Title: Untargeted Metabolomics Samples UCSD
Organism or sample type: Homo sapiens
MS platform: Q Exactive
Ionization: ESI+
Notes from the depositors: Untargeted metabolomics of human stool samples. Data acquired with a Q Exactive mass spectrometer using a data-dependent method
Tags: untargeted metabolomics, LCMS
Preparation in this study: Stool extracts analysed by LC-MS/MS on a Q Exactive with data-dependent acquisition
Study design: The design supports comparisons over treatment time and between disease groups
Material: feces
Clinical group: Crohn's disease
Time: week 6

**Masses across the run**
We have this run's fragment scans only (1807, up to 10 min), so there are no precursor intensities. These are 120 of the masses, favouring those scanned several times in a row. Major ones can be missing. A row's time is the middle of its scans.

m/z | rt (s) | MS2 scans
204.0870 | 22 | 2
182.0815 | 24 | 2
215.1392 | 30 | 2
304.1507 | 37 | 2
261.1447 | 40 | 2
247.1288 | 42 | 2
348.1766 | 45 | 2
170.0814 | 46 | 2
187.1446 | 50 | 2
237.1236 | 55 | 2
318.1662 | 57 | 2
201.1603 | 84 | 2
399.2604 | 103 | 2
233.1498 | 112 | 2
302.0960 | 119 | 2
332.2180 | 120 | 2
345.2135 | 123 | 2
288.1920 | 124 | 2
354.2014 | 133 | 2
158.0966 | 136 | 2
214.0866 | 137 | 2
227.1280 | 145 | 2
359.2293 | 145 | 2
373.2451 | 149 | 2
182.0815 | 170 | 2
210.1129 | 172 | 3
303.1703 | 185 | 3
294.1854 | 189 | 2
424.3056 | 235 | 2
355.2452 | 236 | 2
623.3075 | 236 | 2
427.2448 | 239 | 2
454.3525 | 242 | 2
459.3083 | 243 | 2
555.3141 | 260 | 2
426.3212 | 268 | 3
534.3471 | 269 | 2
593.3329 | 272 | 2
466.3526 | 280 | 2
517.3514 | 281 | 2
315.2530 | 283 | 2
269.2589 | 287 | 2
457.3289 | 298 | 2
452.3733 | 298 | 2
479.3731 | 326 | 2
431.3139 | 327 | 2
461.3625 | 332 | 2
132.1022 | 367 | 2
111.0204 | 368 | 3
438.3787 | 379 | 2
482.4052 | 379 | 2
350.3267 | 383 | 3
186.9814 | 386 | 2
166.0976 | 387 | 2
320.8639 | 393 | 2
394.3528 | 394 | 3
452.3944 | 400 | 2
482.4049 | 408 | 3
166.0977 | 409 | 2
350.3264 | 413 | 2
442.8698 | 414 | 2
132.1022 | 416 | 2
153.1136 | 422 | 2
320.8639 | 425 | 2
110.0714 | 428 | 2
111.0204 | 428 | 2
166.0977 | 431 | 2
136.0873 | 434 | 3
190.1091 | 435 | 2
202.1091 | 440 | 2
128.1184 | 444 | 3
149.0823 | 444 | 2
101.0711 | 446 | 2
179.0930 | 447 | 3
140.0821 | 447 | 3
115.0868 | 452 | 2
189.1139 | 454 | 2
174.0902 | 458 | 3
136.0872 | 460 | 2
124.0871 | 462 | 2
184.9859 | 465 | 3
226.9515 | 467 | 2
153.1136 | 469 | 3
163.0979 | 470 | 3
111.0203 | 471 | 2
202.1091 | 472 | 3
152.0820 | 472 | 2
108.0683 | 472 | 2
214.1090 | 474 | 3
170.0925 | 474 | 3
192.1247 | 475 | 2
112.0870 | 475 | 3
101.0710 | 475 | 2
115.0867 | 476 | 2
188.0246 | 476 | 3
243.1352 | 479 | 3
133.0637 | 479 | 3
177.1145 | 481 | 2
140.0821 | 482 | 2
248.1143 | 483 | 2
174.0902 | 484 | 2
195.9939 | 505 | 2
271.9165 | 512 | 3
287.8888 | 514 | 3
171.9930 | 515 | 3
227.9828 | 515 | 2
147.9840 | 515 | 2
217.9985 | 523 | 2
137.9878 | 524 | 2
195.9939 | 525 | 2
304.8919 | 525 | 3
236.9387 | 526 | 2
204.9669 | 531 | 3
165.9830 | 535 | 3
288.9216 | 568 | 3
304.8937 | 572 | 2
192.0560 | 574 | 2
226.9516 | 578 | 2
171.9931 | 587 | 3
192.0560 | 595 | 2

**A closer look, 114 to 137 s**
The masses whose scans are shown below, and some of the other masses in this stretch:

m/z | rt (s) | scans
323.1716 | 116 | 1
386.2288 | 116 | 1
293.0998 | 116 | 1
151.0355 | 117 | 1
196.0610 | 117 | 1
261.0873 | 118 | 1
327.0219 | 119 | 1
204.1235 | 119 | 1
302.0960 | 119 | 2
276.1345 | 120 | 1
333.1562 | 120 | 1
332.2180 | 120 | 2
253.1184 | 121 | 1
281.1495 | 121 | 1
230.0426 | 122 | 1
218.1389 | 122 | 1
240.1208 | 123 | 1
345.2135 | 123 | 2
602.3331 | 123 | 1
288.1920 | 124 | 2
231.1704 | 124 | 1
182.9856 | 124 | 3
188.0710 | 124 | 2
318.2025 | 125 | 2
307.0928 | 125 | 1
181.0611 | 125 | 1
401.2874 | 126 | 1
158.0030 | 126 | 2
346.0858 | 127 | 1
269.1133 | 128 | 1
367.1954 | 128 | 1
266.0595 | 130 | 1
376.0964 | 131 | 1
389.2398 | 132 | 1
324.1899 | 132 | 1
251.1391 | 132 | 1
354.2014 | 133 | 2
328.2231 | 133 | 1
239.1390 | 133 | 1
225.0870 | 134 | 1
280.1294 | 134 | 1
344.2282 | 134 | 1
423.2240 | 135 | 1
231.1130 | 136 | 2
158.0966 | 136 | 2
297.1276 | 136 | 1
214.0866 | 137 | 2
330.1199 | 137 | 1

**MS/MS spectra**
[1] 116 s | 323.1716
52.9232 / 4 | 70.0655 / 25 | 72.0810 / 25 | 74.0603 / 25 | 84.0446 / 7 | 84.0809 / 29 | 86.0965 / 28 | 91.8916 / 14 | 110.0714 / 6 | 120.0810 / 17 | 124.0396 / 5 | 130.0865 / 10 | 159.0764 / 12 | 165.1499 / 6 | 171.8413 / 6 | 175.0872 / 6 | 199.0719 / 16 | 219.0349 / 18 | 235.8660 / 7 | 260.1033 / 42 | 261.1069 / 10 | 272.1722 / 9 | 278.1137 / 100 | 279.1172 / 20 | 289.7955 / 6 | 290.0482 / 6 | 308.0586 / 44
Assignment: Ion C15H23N4O4+, likely [M+H]+ of C15H22N4O4; structure open. Confidence 0.72.
Fragment ions:
- 278.1137 = C13H16N3O4+
- 260.1033 = C13H14N3O3+
- 199.0719 = C8H11N2O4+
- 175.0872 = C10H11N2O+
- 159.0764 = C6H11N2O3+
- 130.0865 = C6H12NO2+
- 124.0396 = C6H6NO2+
- 120.0810 = C8H10N+
- 110.0714 = C5H8N3+
- 86.0965 = C5H12N+
- 84.0809 = C5H10N+
- 84.0446 = C4H6NO+
- 74.0603 = C3H8NO+
- 72.0810 = C4H10N+
- 70.0655 = C4H8N+

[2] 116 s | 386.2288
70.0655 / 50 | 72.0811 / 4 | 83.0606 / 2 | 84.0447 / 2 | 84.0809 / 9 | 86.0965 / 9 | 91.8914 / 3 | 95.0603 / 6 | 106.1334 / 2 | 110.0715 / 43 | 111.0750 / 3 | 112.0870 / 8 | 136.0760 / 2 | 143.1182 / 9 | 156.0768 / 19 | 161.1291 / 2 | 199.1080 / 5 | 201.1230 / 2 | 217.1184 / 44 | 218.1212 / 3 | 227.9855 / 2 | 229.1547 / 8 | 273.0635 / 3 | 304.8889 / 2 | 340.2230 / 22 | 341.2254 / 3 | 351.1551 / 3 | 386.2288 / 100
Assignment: Ion C18H32N3O6+, likely [M+H]+ of C18H31N3O6; structure open. Confidence 0.73.
Fragment ions:
- 386.2288 = precursor
- 340.2230 = C17H30N3O4+
- 229.1547 = C11H21N2O3+
- 217.1184 = C9H17N2O4+
- 201.1230 = C9H17N2O3+
- 199.1080 = C9H15N2O3+
- 161.1291 = C7H17N2O2+
- 156.0768 = C6H10N3O2+
- 143.1182 = C7H15N2O+
- 136.0760 = C8H10NO+
- 112.0870 = C5H10N3+
- 110.0715 = C5H8N3+
- 95.0603 = C5H7N2+
- 86.0965 = C5H12N+
- 84.0809 = C5H10N+
- 84.0447 = C4H6NO+
- 72.0811 = C4H10N+
- 70.0655 = C4H8N+

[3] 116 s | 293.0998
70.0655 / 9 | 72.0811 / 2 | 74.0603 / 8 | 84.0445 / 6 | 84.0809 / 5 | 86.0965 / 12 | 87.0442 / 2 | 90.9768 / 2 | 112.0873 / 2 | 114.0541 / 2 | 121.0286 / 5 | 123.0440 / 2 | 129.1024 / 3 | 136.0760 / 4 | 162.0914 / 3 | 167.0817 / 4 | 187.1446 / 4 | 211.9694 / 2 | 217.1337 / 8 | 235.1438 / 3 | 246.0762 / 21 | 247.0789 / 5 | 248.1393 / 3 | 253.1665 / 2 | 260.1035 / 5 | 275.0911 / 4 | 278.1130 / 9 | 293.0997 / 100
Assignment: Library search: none. No confident formula. Small ions: 167.0817 C8H11N2O2+, 136.0760 C8H10NO+, 129.1024 C6H13N2O+, 123.0440 C7H7O2+, 112.0873 C5H10N3+, 87.0442 C4H7O2+, 86.0965 C5H12N+, 84.0809 C5H10N+, 84.0445 C4H6NO+, 74.0603 C3H8NO+, 72.0811 C4H10N+, 70.0655 C4H8N+. Commonly read as 136.0760 (tyrosine immonium), 86.0965 (leucine or isoleucine immonium), 84.0809 (lysine or pipecolate immonium), though other structures fit.

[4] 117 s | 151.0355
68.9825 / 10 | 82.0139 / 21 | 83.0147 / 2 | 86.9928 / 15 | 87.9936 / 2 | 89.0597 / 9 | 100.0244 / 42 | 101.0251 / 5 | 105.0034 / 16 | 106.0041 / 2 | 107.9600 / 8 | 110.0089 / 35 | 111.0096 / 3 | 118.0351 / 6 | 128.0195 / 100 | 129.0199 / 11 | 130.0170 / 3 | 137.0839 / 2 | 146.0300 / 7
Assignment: Probably not a sample metabolite as such: magnesium adduct ion, MgC5H7N2O2+. Confidence 0.79.

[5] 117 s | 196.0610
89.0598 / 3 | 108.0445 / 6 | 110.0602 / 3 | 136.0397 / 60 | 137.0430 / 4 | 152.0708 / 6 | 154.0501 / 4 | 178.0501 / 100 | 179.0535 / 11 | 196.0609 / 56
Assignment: Ion C9H10NO4+, likely [M+H]+ of C9H9NO4; structure open. Confidence 0.97.
Fragment ions:
- 196.0609 = precursor
- 178.0501 = C9H8NO3+
- 152.0708 = C8H10NO2+
- 136.0397 = C7H6NO2+
- 108.0445 = C6H6NO+

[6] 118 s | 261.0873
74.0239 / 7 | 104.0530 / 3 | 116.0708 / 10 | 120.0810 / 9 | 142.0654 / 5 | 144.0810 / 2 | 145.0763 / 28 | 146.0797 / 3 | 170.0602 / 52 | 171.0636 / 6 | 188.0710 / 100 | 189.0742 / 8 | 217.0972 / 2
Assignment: [M+H]+ of C13H12N2O4, probably O=C(O)C1Cc2c([nH]c3ccccc23)C(C(=O)O)N1. Confidence 0.72.
Fragment ions:
- 188.0710 = C11H10NO2+
- 170.0602 = C11H8NO+
- 145.0763 = C9H9N2+
- 142.0654 = C10H8N+
- 120.0810 = C8H10N+
- 74.0239 = C2H4NO2+
Ranked candidates for C13H12N2O4 [M+H]+:
- O=C(O)C1Cc2c([nH]c3ccccc23)C(C(=O)O)N1 72%
- other 28%

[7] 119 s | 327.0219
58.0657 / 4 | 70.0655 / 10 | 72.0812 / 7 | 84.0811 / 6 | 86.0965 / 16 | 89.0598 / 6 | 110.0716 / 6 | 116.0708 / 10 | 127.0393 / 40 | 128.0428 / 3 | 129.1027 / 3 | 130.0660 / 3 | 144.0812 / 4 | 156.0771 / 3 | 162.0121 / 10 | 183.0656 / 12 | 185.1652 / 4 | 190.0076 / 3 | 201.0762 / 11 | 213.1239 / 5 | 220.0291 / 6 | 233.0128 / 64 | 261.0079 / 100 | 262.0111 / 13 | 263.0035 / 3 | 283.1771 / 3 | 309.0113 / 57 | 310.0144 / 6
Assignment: [M+H]+ of C11H10N4O4S2, probably Hirudonucleodisulfide b, CSc1c(C(O)CO)sc2nc3[nH]c(=O)[nH]c(=O)c3nc12. Confidence 0.72. Likely class: Pteridines and derivatives.
Fragment ions:
- 309.0113 = C11H9N4O3S2+
- 233.0128 = C9H5N4O2S+
- 162.0121 = C7H4N3S+
- 144.0812 = C10H10N+
- 127.0393 = C6H7O3+
- 110.0716 = C5H8N3+
Ranked candidates for C11H10N4O4S2 [M+H]+:
- Hirudonucleodisulfide b, CSc1c(C(O)CO)sc2nc3[nH]c(=O)[nH]c(=O)c3nc12 72%
- other 28%

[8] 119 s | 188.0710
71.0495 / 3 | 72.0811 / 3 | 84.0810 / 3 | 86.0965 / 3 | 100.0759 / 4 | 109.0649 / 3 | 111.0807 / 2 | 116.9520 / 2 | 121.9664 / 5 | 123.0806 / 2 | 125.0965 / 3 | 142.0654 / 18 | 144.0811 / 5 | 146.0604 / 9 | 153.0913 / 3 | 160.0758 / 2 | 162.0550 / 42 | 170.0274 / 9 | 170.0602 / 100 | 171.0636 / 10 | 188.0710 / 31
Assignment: The ion is C11H10NO2+. Confidence 1.00.
Fragment ions:
- 188.0710 = precursor
- 170.0602 = C11H8NO+
- 162.0550 = C9H8NO2+
- 146.0604 = C9H8NO+
- 144.0811 = C10H10N+
- 142.0654 = C10H8N+

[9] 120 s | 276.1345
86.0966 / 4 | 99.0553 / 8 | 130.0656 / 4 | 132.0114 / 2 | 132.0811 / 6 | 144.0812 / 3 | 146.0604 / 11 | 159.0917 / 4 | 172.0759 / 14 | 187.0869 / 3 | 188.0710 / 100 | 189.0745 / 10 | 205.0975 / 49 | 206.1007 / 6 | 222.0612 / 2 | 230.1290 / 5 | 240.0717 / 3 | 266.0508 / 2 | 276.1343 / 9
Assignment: [M+H]+ of C14H17N3O3; probably Alanyl-tryptophan, CC(N)C(=O)NC(Cc1c[nH]c2ccccc12)C(=O)O or a near isomer. Confidence 0.73. Likely class: Carboxylic acids and derivatives.
Fragment ions:
- 276.1343 = precursor
- 230.1290 = C13H16N3O+
- 205.0975 = C11H13N2O2+
- 188.0710 = C11H10NO2+
- 172.0759 = C11H10NO+
- 146.0604 = C9H8NO+
- 132.0811 = C9H10N+
- 130.0656 = C9H8N+
- 99.0553 = C4H7N2O+
- 86.0966 = C5H12N+

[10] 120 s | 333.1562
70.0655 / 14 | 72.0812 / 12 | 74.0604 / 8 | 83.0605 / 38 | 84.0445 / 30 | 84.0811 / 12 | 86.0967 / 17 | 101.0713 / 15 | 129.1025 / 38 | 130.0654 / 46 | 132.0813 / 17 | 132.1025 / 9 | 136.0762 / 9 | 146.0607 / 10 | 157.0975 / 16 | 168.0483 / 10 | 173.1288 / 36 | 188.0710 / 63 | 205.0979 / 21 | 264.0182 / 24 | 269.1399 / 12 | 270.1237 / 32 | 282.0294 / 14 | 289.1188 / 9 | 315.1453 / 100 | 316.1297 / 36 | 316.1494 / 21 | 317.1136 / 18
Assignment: Ion C16H21N4O4+, likely [M+H]+ of C16H20N4O4; structure open. Confidence 0.97.
Fragment ions:
- 316.1297 = C16H18N3O4+
- 315.1453 = C16H19N4O3+
- 289.1188 = C15H17N2O4+
- 270.1237 = C15H16N3O2+
- 269.1399 = C15H17N4O+
- 205.0979 = C11H13N2O2+
- 188.0710 = C11H10NO2+
- 173.1288 = C8H17N2O2+
- 157.0975 = C7H13N2O2+
- 146.0607 = C9H8NO+
- 136.0762 = C8H10NO+
- 132.1025 = C6H14NO2+
- 132.0813 = C9H10N+
- 130.0654 = C9H8N+
- 129.1025 = C6H13N2O+
- 101.0713 = C4H9N2O+
- 86.0967 = C5H12N+
- 84.0811 = C5H10N+
- 84.0445 = C4H6NO+
- 83.0605 = C4H7N2+
- 74.0604 = C3H8NO+
- 72.0812 = C4H10N+
- 70.0655 = C4H8N+
Ranked candidates for C16H20N4O4 [M+H]+:
- Glutaminyl-tryptophan, NC(=O)CCC(N)C(=O)NC(Cc1c[nH]c2ccccc12)C(=O)O 48%
- NC(=O)C(N)CCC(=O)NC(Cc1c[nH]c2ccccc12)C(=O)O 8%
- other 44%

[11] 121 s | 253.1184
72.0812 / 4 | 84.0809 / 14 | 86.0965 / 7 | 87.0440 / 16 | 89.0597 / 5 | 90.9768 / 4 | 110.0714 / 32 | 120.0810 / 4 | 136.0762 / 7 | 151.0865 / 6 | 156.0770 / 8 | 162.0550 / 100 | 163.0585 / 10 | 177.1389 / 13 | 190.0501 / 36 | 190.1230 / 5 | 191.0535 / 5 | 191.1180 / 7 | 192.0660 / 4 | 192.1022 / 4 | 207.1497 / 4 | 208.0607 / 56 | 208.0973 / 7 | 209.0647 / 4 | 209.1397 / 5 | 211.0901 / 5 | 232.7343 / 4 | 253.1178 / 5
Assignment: The ion is C12H17N2O4+. Confidence 0.99.
Fragment ions:
- 253.1178 = precursor
- 208.0973 = C11H14NO3+
- 208.0607 = C10H10NO4+
- 192.0660 = C10H10NO3+
- 191.1180 = C11H15N2O+
- 190.0501 = C10H8NO3+
- 162.0550 = C9H8NO2+
- 151.0865 = C8H11N2O+
- 136.0762 = C8H10NO+
- 89.0597 = C4H9O2+
- 87.0440 = C4H7O2+
- 86.0965 = C5H12N+
- 84.0809 = C5H10N+

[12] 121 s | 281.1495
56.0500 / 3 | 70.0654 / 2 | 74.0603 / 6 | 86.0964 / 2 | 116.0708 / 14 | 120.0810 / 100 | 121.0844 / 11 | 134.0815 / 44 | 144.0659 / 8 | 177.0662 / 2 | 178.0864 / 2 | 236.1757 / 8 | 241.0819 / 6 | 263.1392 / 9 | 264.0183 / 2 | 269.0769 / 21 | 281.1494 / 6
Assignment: Ion C14H21N2O4+, likely [M+H]+ of C14H20N2O4; structure open. Confidence 0.98. Likely class: Carboxylic acids and derivatives.
Fragment ions:
- 281.1494 = precursor
- 263.1392 = C14H19N2O3+
- 144.0659 = C6H10NO3+
- 134.0815 = C5H12NO3+
- 120.0810 = C8H10N+
- 116.0708 = C5H10NO2+
- 74.0603 = C3H8NO+
Ranked candidates for C14H20N2O4 [M+H]+:
- COC(=O)C(NC(=O)C(N)Cc1ccccc1)C(C)O (in silico) 21%
- other 79%

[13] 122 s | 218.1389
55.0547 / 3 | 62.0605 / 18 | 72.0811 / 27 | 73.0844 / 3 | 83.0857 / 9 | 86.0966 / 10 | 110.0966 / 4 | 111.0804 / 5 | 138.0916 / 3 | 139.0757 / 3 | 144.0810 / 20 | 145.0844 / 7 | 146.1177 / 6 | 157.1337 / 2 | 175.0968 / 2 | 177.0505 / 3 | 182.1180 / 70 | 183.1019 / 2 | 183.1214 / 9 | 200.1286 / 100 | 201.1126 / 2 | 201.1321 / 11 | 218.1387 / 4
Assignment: The ion is C10H20NO4+. Confidence 1.00.
Fragment ions:
- 218.1387 = precursor
- 200.1286 = C10H18NO3+
- 182.1180 = C10H16NO2+
- 146.1177 = C7H16NO2+
- 111.0804 = C7H11O+
- 86.0966 = C5H12N+
- 83.0857 = C6H11+
- 72.0811 = C4H10N+
- 62.0605 = C2H8NO+

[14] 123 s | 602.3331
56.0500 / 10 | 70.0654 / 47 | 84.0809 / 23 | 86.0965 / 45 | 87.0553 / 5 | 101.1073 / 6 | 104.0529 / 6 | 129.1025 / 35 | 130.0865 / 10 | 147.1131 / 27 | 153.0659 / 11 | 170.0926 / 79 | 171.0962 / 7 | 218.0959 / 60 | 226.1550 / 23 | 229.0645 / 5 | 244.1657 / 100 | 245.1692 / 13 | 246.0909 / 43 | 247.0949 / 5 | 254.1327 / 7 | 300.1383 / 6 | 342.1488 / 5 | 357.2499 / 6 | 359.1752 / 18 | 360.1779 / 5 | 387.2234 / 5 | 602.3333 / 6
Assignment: Ion C26H48N7O7S+, likely [M+H]+ of C26H47N7O7S; structure open. Confidence 0.98. Likely class: Polypeptides.
Fragment ions:
- 602.3333 = precursor
- 359.1752 = C15H27N4O4S+
- 357.2499 = C17H33N4O4+
- 342.1488 = C15H24N3O4S+
- 254.1327 = C12H20N3OS+
- 244.1657 = C11H22N3O3+
- 226.1550 = C11H20N3O2+
- 170.0926 = C7H12N3O2+
- 153.0659 = C7H9N2O2+
- 147.1131 = C6H15N2O2+
- 130.0865 = C6H12NO2+
- 129.1025 = C6H13N2O+
- 104.0529 = C4H10NS+
- 101.1073 = C5H13N2+
- 87.0553 = C3H7N2O+
- 86.0965 = C5H12N+
- 84.0809 = C5H10N+
- 70.0654 = C4H8N+
- 56.0500 = C3H6N+

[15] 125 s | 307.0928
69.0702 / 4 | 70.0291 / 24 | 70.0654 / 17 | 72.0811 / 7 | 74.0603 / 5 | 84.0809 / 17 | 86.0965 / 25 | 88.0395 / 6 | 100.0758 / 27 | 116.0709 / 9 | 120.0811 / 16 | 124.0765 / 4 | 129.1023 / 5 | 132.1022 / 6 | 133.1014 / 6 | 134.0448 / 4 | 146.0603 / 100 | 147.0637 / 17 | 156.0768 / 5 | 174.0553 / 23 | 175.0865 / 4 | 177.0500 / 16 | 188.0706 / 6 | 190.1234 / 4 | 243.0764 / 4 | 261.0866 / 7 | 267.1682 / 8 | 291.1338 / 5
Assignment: Ion C14H15N2O6+, likely [M+H]+ of C14H14N2O6; structure open. Confidence 0.70. Likely class: Carboxylic acids and derivatives.
Fragment ions:
- 261.0866 = C13H13N2O4+
- 188.0706 = C11H10NO2+
- 177.0500 = C5H9N2O5+
- 174.0553 = C10H8NO2+
- 146.0603 = C9H8NO+
- 134.0448 = C4H8NO4+
- 133.1014 = C10H13+
- 120.0811 = C8H10N+
- 116.0709 = C5H10NO2+
- 100.0758 = C5H10NO+
- 88.0395 = C3H6NO2+
- 84.0809 = C5H10N+
- 74.0603 = C3H8NO+
- 72.0811 = C4H10N+
- 70.0654 = C4H8N+
- 70.0291 = C3H4NO+
- 69.0702 = C5H9+
Ranked candidates for C14H14N2O6 [M+H]+:
- 2-oxindole-3-acetyl-aspartic acid, O=C(O)CC(NC(=O)CC1C(=O)Nc2ccccc21)C(=O)O 39%
- other 61%

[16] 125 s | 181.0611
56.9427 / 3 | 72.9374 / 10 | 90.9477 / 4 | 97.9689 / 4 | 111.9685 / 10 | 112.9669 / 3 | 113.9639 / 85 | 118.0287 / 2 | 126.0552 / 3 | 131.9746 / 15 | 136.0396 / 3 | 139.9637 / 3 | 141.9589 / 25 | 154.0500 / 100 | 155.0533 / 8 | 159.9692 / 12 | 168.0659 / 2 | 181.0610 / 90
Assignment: Ion C8H9N2O3+, likely [M+H]+ of C8H8N2O3; structure open.

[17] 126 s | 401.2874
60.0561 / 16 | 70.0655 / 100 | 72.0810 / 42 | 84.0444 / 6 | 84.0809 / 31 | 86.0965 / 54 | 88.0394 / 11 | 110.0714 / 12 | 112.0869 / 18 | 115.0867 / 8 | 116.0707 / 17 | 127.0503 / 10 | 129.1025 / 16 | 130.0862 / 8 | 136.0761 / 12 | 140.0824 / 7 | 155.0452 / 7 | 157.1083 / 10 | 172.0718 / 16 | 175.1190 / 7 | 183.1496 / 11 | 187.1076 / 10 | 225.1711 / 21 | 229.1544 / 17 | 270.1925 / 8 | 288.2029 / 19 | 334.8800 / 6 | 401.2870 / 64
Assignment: isoleucylleucylarginine, CCC(C)C(N)C(=O)NC(CC(C)C)C(=O)NC(CCCN=C(N)N)C(=O)O or a close isomer (C18H36N6O4, [M+H]+). Confidence 0.90.
Fragment ions:
- 401.2870 = precursor
- 288.2029 = C12H26N5O3+
- 270.1925 = C12H24N5O2+
- 229.1544 = C11H21N2O3+
- 225.1711 = C11H21N4O+
- 187.1076 = C8H15N2O3+
- 183.1496 = C10H19N2O+
- 175.1190 = C6H15N4O2+
- 172.0718 = C6H10N3O3+
- 157.1083 = C6H13N4O+
- 155.0452 = C6H7N2O3+
- 140.0824 = C6H10N3O+
- 136.0761 = C8H10NO+
- 130.0862 = C6H12NO2+
- 129.1025 = C6H13N2O+
- 127.0503 = C5H7N2O2+
- 116.0707 = C5H10NO2+
- 115.0867 = C5H11N2O+
- 112.0869 = C5H10N3+
- 110.0714 = C5H8N3+
- 88.0394 = C3H6NO2+
- 86.0965 = C5H12N+
- 84.0809 = C5H10N+
- 84.0444 = C4H6NO+
- 72.0810 = C4H10N+
- 70.0655 = C4H8N+

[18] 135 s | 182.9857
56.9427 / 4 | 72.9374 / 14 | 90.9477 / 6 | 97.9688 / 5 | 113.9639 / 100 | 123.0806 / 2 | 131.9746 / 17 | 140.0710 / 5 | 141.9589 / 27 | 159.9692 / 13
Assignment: Likely inorganic or metal-containing ion. Confidence 0.80.

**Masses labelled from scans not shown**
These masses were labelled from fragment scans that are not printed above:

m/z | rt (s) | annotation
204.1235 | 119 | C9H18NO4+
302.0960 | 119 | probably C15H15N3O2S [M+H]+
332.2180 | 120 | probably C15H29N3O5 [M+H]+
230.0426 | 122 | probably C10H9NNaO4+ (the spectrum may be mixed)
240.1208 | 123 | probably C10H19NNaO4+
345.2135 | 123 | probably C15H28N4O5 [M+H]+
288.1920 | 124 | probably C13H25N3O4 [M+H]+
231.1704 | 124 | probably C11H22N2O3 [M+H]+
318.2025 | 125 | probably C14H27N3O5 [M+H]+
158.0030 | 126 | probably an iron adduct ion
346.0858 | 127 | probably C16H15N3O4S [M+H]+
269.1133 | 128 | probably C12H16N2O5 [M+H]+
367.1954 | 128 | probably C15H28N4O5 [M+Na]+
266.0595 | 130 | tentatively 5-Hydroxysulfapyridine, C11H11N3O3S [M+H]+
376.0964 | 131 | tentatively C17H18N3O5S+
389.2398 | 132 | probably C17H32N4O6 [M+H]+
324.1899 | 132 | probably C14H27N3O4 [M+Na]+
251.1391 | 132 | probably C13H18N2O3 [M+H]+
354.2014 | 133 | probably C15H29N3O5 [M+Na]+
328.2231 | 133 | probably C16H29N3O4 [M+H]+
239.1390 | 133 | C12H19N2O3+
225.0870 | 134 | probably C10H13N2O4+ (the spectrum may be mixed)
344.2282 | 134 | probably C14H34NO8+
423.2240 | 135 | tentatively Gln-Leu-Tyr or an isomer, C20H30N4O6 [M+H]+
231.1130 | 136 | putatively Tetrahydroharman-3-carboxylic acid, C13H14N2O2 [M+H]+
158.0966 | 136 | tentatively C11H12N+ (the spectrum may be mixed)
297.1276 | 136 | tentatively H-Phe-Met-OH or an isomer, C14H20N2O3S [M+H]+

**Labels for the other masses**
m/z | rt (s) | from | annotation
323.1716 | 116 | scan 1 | probably C15H22N4O4 [M+H]+
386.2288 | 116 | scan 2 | probably C18H31N3O6 [M+H]+
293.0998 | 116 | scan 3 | unknown
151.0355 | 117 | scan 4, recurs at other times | probably a magnesium adduct ion (perhaps background, or a peak's tail)
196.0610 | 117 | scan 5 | probably C9H9NO4 [M+H]+
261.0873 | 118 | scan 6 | likely O=C(O)C1Cc2c([nH]c3ccccc23)C(C(=O)O)N1, C13H12N2O4 [M+H]+
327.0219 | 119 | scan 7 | likely Hirudonucleodisulfide b, C11H10N4O4S2 [M+H]+
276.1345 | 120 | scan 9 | likely Alanyl-tryptophan or an isomer, C14H17N3O3 [M+H]+
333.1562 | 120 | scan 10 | probably C16H20N4O4 [M+H]+
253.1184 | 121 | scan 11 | C12H17N2O4+
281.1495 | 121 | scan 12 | probably C14H20N2O4 [M+H]+
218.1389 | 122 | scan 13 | C10H20NO4+
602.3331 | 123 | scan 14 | probably C26H47N7O7S [M+H]+
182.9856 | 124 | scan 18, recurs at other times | probably an inorganic or metal-containing ion (perhaps background, or a peak's tail)
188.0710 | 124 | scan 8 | C11H10NO2+
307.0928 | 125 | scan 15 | probably C14H14N2O6 [M+H]+
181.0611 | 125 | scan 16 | probably C8H8N2O3 [M+H]+
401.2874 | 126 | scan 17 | isoleucylleucylarginine or an isomer, C18H36N6O4 [M+H]+
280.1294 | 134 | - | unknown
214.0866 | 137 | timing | probably [M+H-NH3]+ of the molecule that gives 231.1130 (putatively Tetrahydroharman-3-carboxylic acid)
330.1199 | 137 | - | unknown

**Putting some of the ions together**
- At 136 s, 2 masses probably come from one molecule, putatively Tetrahydroharman-3-carboxylic acid (C13H14N2O2): 231.1130 [M+H]+ and 214.0866 [M+H-NH3]+.